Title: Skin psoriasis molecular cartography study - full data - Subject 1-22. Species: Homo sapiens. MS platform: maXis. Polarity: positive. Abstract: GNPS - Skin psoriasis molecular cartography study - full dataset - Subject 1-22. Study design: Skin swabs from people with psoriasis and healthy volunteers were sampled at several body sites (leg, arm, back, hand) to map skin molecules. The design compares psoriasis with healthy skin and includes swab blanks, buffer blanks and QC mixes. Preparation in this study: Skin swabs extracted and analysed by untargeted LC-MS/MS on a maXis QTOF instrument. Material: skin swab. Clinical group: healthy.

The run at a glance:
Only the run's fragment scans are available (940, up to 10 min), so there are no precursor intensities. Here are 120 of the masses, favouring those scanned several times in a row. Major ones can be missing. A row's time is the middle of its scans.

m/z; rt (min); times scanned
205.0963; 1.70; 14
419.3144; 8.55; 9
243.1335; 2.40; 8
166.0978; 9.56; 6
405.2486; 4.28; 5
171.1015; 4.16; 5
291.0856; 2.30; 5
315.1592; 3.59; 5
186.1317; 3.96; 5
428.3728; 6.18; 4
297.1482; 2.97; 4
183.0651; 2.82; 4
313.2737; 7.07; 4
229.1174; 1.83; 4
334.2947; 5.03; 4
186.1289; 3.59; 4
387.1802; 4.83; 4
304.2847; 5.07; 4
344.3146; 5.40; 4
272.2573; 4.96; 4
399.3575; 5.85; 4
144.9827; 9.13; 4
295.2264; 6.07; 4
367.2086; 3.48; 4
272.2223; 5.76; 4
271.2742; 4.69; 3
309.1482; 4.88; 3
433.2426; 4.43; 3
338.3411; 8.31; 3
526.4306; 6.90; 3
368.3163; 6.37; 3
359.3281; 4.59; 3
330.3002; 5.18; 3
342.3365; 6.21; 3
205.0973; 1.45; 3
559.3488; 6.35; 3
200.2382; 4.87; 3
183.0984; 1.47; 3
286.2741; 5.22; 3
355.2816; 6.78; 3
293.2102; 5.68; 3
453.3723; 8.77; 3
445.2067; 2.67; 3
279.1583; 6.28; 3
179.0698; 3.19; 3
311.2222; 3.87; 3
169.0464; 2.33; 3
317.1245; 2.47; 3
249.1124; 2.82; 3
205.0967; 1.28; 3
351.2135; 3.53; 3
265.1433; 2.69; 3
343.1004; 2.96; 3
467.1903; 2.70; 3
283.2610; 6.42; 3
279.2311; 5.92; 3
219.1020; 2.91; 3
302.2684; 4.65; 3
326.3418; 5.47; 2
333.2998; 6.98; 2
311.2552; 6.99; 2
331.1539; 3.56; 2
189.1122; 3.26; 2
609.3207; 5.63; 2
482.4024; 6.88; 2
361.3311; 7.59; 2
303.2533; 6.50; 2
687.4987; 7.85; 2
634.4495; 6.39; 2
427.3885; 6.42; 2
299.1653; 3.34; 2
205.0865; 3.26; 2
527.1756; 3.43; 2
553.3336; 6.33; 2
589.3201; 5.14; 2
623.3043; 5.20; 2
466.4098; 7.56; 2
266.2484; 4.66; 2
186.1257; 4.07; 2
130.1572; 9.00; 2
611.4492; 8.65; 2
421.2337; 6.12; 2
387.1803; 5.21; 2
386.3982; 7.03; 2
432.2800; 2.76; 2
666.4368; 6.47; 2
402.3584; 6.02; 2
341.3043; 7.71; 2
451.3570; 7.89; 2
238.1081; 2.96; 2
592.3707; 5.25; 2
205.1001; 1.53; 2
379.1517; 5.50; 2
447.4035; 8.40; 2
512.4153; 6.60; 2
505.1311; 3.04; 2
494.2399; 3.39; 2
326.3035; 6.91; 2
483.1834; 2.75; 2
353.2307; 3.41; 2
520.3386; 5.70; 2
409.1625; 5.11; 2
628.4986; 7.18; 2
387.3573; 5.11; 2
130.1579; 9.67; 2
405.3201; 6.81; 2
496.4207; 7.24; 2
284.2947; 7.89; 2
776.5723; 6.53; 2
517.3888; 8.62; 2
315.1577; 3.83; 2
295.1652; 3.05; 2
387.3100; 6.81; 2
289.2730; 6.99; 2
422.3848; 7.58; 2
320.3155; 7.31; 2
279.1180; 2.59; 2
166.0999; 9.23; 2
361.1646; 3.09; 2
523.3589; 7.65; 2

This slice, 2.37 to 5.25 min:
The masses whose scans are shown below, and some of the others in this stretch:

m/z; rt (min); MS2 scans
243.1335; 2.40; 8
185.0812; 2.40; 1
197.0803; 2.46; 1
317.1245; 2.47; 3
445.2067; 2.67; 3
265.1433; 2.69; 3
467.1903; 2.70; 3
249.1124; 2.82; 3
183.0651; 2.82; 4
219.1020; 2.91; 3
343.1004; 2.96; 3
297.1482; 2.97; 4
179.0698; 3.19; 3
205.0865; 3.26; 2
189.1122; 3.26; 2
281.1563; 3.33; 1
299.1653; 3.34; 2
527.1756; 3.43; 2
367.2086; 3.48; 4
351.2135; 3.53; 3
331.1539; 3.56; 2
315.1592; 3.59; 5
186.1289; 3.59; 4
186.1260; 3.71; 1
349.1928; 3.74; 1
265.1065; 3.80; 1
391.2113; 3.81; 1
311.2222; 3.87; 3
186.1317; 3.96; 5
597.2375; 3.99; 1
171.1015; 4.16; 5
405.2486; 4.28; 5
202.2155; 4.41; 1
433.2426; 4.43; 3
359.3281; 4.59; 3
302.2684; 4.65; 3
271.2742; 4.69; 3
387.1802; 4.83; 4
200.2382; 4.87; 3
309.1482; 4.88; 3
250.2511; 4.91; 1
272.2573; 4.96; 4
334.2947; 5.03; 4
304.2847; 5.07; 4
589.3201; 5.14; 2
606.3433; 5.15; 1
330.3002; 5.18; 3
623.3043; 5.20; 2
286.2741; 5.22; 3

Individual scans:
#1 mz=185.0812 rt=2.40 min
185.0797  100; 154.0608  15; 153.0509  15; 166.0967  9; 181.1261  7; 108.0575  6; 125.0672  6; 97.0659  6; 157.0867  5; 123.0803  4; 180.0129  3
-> C9H13O4+; most likely C9H12O4 as [M+H]+. No structure assigned.

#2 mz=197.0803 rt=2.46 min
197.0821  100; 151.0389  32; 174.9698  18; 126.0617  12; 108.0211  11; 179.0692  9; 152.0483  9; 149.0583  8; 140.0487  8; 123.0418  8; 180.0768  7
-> C10H13O4+; most likely C10H12O4 as [M+H]+. No structure assigned.
Peak assignments: 197.0821 C10H13O4+ (precursor); 180.0768 C10H12O3+•; 179.0692 C10H11O3+; 151.0389 C8H7O3+; 149.0583 C9H9O2+; 108.0211 C6H4O2+•

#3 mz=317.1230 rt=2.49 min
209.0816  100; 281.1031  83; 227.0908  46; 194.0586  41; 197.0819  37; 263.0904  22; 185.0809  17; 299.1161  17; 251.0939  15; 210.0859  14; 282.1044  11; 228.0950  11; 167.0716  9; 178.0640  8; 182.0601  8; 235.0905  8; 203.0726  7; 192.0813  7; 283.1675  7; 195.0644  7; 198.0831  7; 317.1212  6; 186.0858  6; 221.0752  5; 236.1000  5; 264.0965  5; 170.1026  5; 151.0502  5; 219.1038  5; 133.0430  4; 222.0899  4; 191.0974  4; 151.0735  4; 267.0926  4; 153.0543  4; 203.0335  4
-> Composition C14H21O8+; not identified further. Possibly formed in the source.
Peak assignments: 317.1212 C14H21O8+ (precursor); 281.1031 C14H17O6+; 263.0904 C14H15O5+; 227.0908 C11H15O5+; 209.0816 C11H13O4+; 197.0819 C10H13O4+; 194.0586 C10H10O4+•; 185.0809 C9H13O4+

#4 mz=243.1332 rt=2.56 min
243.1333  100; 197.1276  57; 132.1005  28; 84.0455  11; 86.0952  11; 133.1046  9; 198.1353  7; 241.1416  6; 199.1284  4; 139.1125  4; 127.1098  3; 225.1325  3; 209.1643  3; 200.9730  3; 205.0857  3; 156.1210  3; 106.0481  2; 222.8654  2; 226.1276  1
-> C11H19N2O4+; most likely C11H18N2O4 as [M+H]+. No structure assigned.
Peak assignments: 243.1333 C11H19N2O4+ (precursor); 197.1276 C10H17N2O2+; 139.1125 C9H15O+; 86.0952 C5H12N+; 84.0455 C4H6NO+
Structure candidates for C11H18N2O4 [M+H]+, most likely first: 0.38 Pyroglutamylleucine, CC(C)CC(NC(=O)C1CCC(=O)N1)C(=O)O; 0.07 2-[(5-oxopyrrolidine-2-carbonyl)amino]hexanoic acid, CCCCC(NC(=O)C1CCC(=O)N1)C(=O)O; 0.05 PyroglutamylIsoleucine, CCC(C)C(NC(=O)C1CCC(=O)N1)C(=O)O; 0.50 not listed

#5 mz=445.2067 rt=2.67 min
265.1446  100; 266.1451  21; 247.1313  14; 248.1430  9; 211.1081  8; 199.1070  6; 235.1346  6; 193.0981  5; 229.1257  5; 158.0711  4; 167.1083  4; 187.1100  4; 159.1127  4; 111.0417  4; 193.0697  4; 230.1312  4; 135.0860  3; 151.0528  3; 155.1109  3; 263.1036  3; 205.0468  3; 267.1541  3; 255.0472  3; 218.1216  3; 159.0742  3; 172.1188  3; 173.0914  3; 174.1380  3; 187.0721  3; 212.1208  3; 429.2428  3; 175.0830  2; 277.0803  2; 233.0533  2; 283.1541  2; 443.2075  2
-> C21H33O10+; most likely C21H32O10 as [M+H]+. No structure assigned.
Peak assignments: 265.1446 C15H21O4+; 247.1313 C15H19O3+
Structure candidates for C21H32O10 [M+H]+, most likely first: 0.32 dihydrophaseic acid 4-O-glucoside, CC(C=CC1(O)C2(C)COC1(C)CC(OC1OC(CO)C(O)C(O)C1O)C2)=CC(=O)O; 0.68 not listed

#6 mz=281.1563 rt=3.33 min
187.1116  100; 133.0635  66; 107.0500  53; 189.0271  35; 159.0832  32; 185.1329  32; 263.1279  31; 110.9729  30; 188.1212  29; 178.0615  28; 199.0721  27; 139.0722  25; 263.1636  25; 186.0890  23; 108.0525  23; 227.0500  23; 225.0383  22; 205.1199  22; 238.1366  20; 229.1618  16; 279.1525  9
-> Fragments with one fitting formula: 107.0500 C7H7O+. Tentative formulas, best first: C16H25O2S+, score 0.35. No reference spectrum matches.

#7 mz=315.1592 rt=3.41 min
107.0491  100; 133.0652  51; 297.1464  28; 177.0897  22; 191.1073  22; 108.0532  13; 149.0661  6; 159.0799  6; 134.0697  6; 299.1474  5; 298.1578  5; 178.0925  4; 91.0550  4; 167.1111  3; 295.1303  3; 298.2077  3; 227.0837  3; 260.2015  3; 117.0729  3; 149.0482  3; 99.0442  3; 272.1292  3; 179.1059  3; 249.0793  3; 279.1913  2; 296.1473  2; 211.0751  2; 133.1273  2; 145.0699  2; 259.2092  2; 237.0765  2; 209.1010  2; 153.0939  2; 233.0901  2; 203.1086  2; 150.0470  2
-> Composition C19H23O4+; not identified further. Likely class: Diarylheptanoids. Possibly formed in the source.
Peak assignments: 297.1464 C19H21O3+; 191.1073 C12H15O2+; 177.0897 C11H13O2+; 159.0799 C11H11O+; 133.0652 C9H9O+; 107.0491 C7H7O+

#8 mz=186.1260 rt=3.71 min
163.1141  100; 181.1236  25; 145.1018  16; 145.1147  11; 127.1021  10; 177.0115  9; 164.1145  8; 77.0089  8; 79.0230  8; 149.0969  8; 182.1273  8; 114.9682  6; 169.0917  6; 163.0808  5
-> No confident formula. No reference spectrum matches.

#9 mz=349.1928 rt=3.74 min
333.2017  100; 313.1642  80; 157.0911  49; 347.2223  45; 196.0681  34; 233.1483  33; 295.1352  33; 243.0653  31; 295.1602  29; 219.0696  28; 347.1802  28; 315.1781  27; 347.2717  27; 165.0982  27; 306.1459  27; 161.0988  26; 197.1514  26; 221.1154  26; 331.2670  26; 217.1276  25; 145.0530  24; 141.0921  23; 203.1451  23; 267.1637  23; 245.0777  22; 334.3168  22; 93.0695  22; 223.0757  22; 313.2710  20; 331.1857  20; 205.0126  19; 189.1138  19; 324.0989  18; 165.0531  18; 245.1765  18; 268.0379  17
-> Losses from the precursor: 3 H2O to 295.1602. Fragments with one fitting formula: 93.0695 C7H9+. No confident formula. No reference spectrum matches.

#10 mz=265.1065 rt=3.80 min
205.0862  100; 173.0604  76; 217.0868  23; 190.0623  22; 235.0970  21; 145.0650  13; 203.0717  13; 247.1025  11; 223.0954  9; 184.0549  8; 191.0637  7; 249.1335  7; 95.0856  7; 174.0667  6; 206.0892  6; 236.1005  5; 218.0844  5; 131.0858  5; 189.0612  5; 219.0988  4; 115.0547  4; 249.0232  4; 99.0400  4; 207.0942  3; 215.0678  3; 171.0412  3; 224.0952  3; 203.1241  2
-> Composition C14H17O5+; not identified further.
Peak assignments: 235.0970 C13H15O4+; 223.0954 C12H15O4+; 217.0868 C13H13O3+; 205.0862 C12H13O3+; 203.0717 C12H11O3+; 190.0623 C11H10O3+•; 173.0604 C11H9O2+; 145.0650 C10H9O+; 131.0858 C10H11+; 95.0856 C7H11+

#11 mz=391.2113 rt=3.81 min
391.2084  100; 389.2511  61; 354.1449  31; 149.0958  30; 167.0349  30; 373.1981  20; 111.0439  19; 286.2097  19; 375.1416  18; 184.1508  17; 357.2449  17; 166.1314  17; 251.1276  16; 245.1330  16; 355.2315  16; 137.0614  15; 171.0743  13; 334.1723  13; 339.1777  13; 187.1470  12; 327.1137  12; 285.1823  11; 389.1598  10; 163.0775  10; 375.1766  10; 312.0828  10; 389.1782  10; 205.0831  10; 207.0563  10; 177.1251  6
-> Best ion formula, uncertain: C22H31O6+.

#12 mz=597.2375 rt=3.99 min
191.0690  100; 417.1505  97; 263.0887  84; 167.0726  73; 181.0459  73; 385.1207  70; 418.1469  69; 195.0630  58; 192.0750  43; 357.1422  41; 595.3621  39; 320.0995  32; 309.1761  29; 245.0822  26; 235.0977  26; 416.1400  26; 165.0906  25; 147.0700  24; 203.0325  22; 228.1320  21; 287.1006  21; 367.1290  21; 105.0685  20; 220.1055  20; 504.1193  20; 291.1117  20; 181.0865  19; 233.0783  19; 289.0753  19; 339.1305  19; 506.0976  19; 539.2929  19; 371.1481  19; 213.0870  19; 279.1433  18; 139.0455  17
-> Best ion formula, uncertain: C32H37O11+. A better scan would help confirm this. Some main peaks are unassigned, so the spectrum may be mixed.

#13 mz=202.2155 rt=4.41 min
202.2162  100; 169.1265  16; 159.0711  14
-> Best ion formula, uncertain: C12H28NO+. A better scan would help confirm this.

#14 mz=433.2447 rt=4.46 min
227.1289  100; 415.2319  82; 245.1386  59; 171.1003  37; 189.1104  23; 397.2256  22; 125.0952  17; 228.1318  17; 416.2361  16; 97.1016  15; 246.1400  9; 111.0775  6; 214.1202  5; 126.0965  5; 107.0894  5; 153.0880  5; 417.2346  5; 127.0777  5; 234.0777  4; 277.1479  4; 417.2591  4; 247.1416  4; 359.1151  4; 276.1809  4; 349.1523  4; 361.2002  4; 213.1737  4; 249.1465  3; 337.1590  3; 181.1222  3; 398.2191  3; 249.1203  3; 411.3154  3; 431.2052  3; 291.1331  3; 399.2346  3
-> Best ion formula, uncertain: C21H37O9+.
Peak assignments: 415.2319 C21H35O8+; 245.1386 C12H21O5+; 227.1289 C12H19O4+; 171.1003 C9H15O3+; 125.0952 C8H13O+; 97.1016 C7H13+

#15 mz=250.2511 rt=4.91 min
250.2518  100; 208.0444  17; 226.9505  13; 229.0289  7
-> Best ion formula, uncertain: C15H33NNa+. This ion alone may not settle the call.

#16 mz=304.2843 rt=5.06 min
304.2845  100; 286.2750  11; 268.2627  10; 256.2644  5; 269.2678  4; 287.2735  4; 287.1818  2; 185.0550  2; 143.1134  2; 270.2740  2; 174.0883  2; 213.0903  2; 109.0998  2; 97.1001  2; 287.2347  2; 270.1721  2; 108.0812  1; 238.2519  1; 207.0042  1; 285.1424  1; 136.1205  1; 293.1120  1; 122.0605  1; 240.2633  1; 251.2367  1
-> Composition C17H38NO3+; not identified further.
Peak assignments: 304.2845 C17H38NO3+ (precursor); 286.2750 C17H36NO2+; 268.2627 C17H34NO+; 256.2644 C16H34NO+; 251.2367 C17H31O+; 238.2519 C16H32N+; 108.0812 C7H10N+; 97.1001 C7H13+

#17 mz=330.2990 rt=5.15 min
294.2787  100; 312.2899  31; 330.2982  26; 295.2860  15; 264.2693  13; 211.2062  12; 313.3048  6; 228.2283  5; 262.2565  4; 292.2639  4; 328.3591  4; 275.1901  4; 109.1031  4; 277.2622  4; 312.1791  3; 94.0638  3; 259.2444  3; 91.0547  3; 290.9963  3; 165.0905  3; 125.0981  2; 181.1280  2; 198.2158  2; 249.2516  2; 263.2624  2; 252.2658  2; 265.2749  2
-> C19H40NO3+; most likely C19H39NO3 as [M+H]+. No structure assigned.
Peak assignments: 330.2982 C19H40NO3+ (precursor); 312.2899 C19H38NO2+; 294.2787 C19H36NO+; 264.2693 C18H34N+; 211.2062 C14H27O+

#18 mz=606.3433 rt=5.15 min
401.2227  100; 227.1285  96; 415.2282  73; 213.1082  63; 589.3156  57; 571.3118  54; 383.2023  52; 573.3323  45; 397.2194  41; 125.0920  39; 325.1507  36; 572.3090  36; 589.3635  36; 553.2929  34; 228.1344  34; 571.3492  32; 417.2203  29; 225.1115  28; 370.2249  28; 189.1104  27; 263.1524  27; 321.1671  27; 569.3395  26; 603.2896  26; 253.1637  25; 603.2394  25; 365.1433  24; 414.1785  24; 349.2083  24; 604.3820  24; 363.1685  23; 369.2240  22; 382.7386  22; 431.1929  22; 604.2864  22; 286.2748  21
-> Best ion formula, uncertain: C29H52NO12+. A better scan would help confirm this.

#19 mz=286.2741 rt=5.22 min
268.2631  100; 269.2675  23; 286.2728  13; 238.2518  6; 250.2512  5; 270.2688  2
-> Composition C17H36NO2+; not identified further.
Peak assignments: 286.2728 C17H36NO2+ (precursor); 268.2631 C17H34NO+; 250.2512 C17H32N+; 238.2518 C16H32N+

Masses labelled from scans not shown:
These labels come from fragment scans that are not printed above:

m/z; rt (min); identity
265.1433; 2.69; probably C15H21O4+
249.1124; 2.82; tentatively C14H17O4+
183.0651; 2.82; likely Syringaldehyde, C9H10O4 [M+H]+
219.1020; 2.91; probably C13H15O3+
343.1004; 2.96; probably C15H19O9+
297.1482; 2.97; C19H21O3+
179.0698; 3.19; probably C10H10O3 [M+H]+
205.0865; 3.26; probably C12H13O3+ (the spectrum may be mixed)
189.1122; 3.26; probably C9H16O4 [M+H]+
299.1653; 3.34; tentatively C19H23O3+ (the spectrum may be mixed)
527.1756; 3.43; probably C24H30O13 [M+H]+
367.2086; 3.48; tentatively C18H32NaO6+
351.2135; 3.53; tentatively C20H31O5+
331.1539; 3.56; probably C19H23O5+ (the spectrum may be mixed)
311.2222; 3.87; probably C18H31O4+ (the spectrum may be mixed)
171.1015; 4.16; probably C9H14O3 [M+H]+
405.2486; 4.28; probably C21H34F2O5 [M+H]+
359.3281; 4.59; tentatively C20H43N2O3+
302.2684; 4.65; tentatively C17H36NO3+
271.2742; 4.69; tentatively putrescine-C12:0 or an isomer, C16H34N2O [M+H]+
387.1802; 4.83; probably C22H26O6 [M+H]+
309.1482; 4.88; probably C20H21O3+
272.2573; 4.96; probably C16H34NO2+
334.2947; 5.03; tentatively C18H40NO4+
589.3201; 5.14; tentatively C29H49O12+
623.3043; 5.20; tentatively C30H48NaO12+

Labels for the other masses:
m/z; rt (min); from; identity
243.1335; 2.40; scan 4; probably C11H18N2O4 [M+H]+
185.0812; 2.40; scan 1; probably C9H12O4 [M+H]+
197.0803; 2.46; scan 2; probably C10H12O4 [M+H]+
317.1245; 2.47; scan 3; probably C14H21O8+
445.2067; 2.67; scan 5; probably C21H32O10 [M+H]+
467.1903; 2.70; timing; probably [M+Na]+ of the molecule that gives 445.2067 (C21H32O10)
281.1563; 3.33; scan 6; not assigned
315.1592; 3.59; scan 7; C19H23O4+
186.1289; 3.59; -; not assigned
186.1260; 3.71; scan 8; not assigned
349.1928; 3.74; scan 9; not assigned
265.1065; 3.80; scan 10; C14H17O5+
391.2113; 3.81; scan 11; tentatively C22H31O6+
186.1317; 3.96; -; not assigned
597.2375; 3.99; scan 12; tentatively C32H37O11+ (the spectrum may be mixed)
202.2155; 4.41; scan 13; tentatively C12H28NO+
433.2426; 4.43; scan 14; tentatively C21H37O9+
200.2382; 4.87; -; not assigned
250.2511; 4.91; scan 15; tentatively C15H33NNa+
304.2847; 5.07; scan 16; C17H38NO3+
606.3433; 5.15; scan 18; tentatively C29H52NO12+
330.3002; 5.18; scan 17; probably C19H39NO3 [M+H]+
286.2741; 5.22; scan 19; C17H36NO2+

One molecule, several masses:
- At 2.67 min, 2 masses probably come from one molecule, C21H32O10: 445.2067 [M+H]+ and 467.1903 [M+Na]+.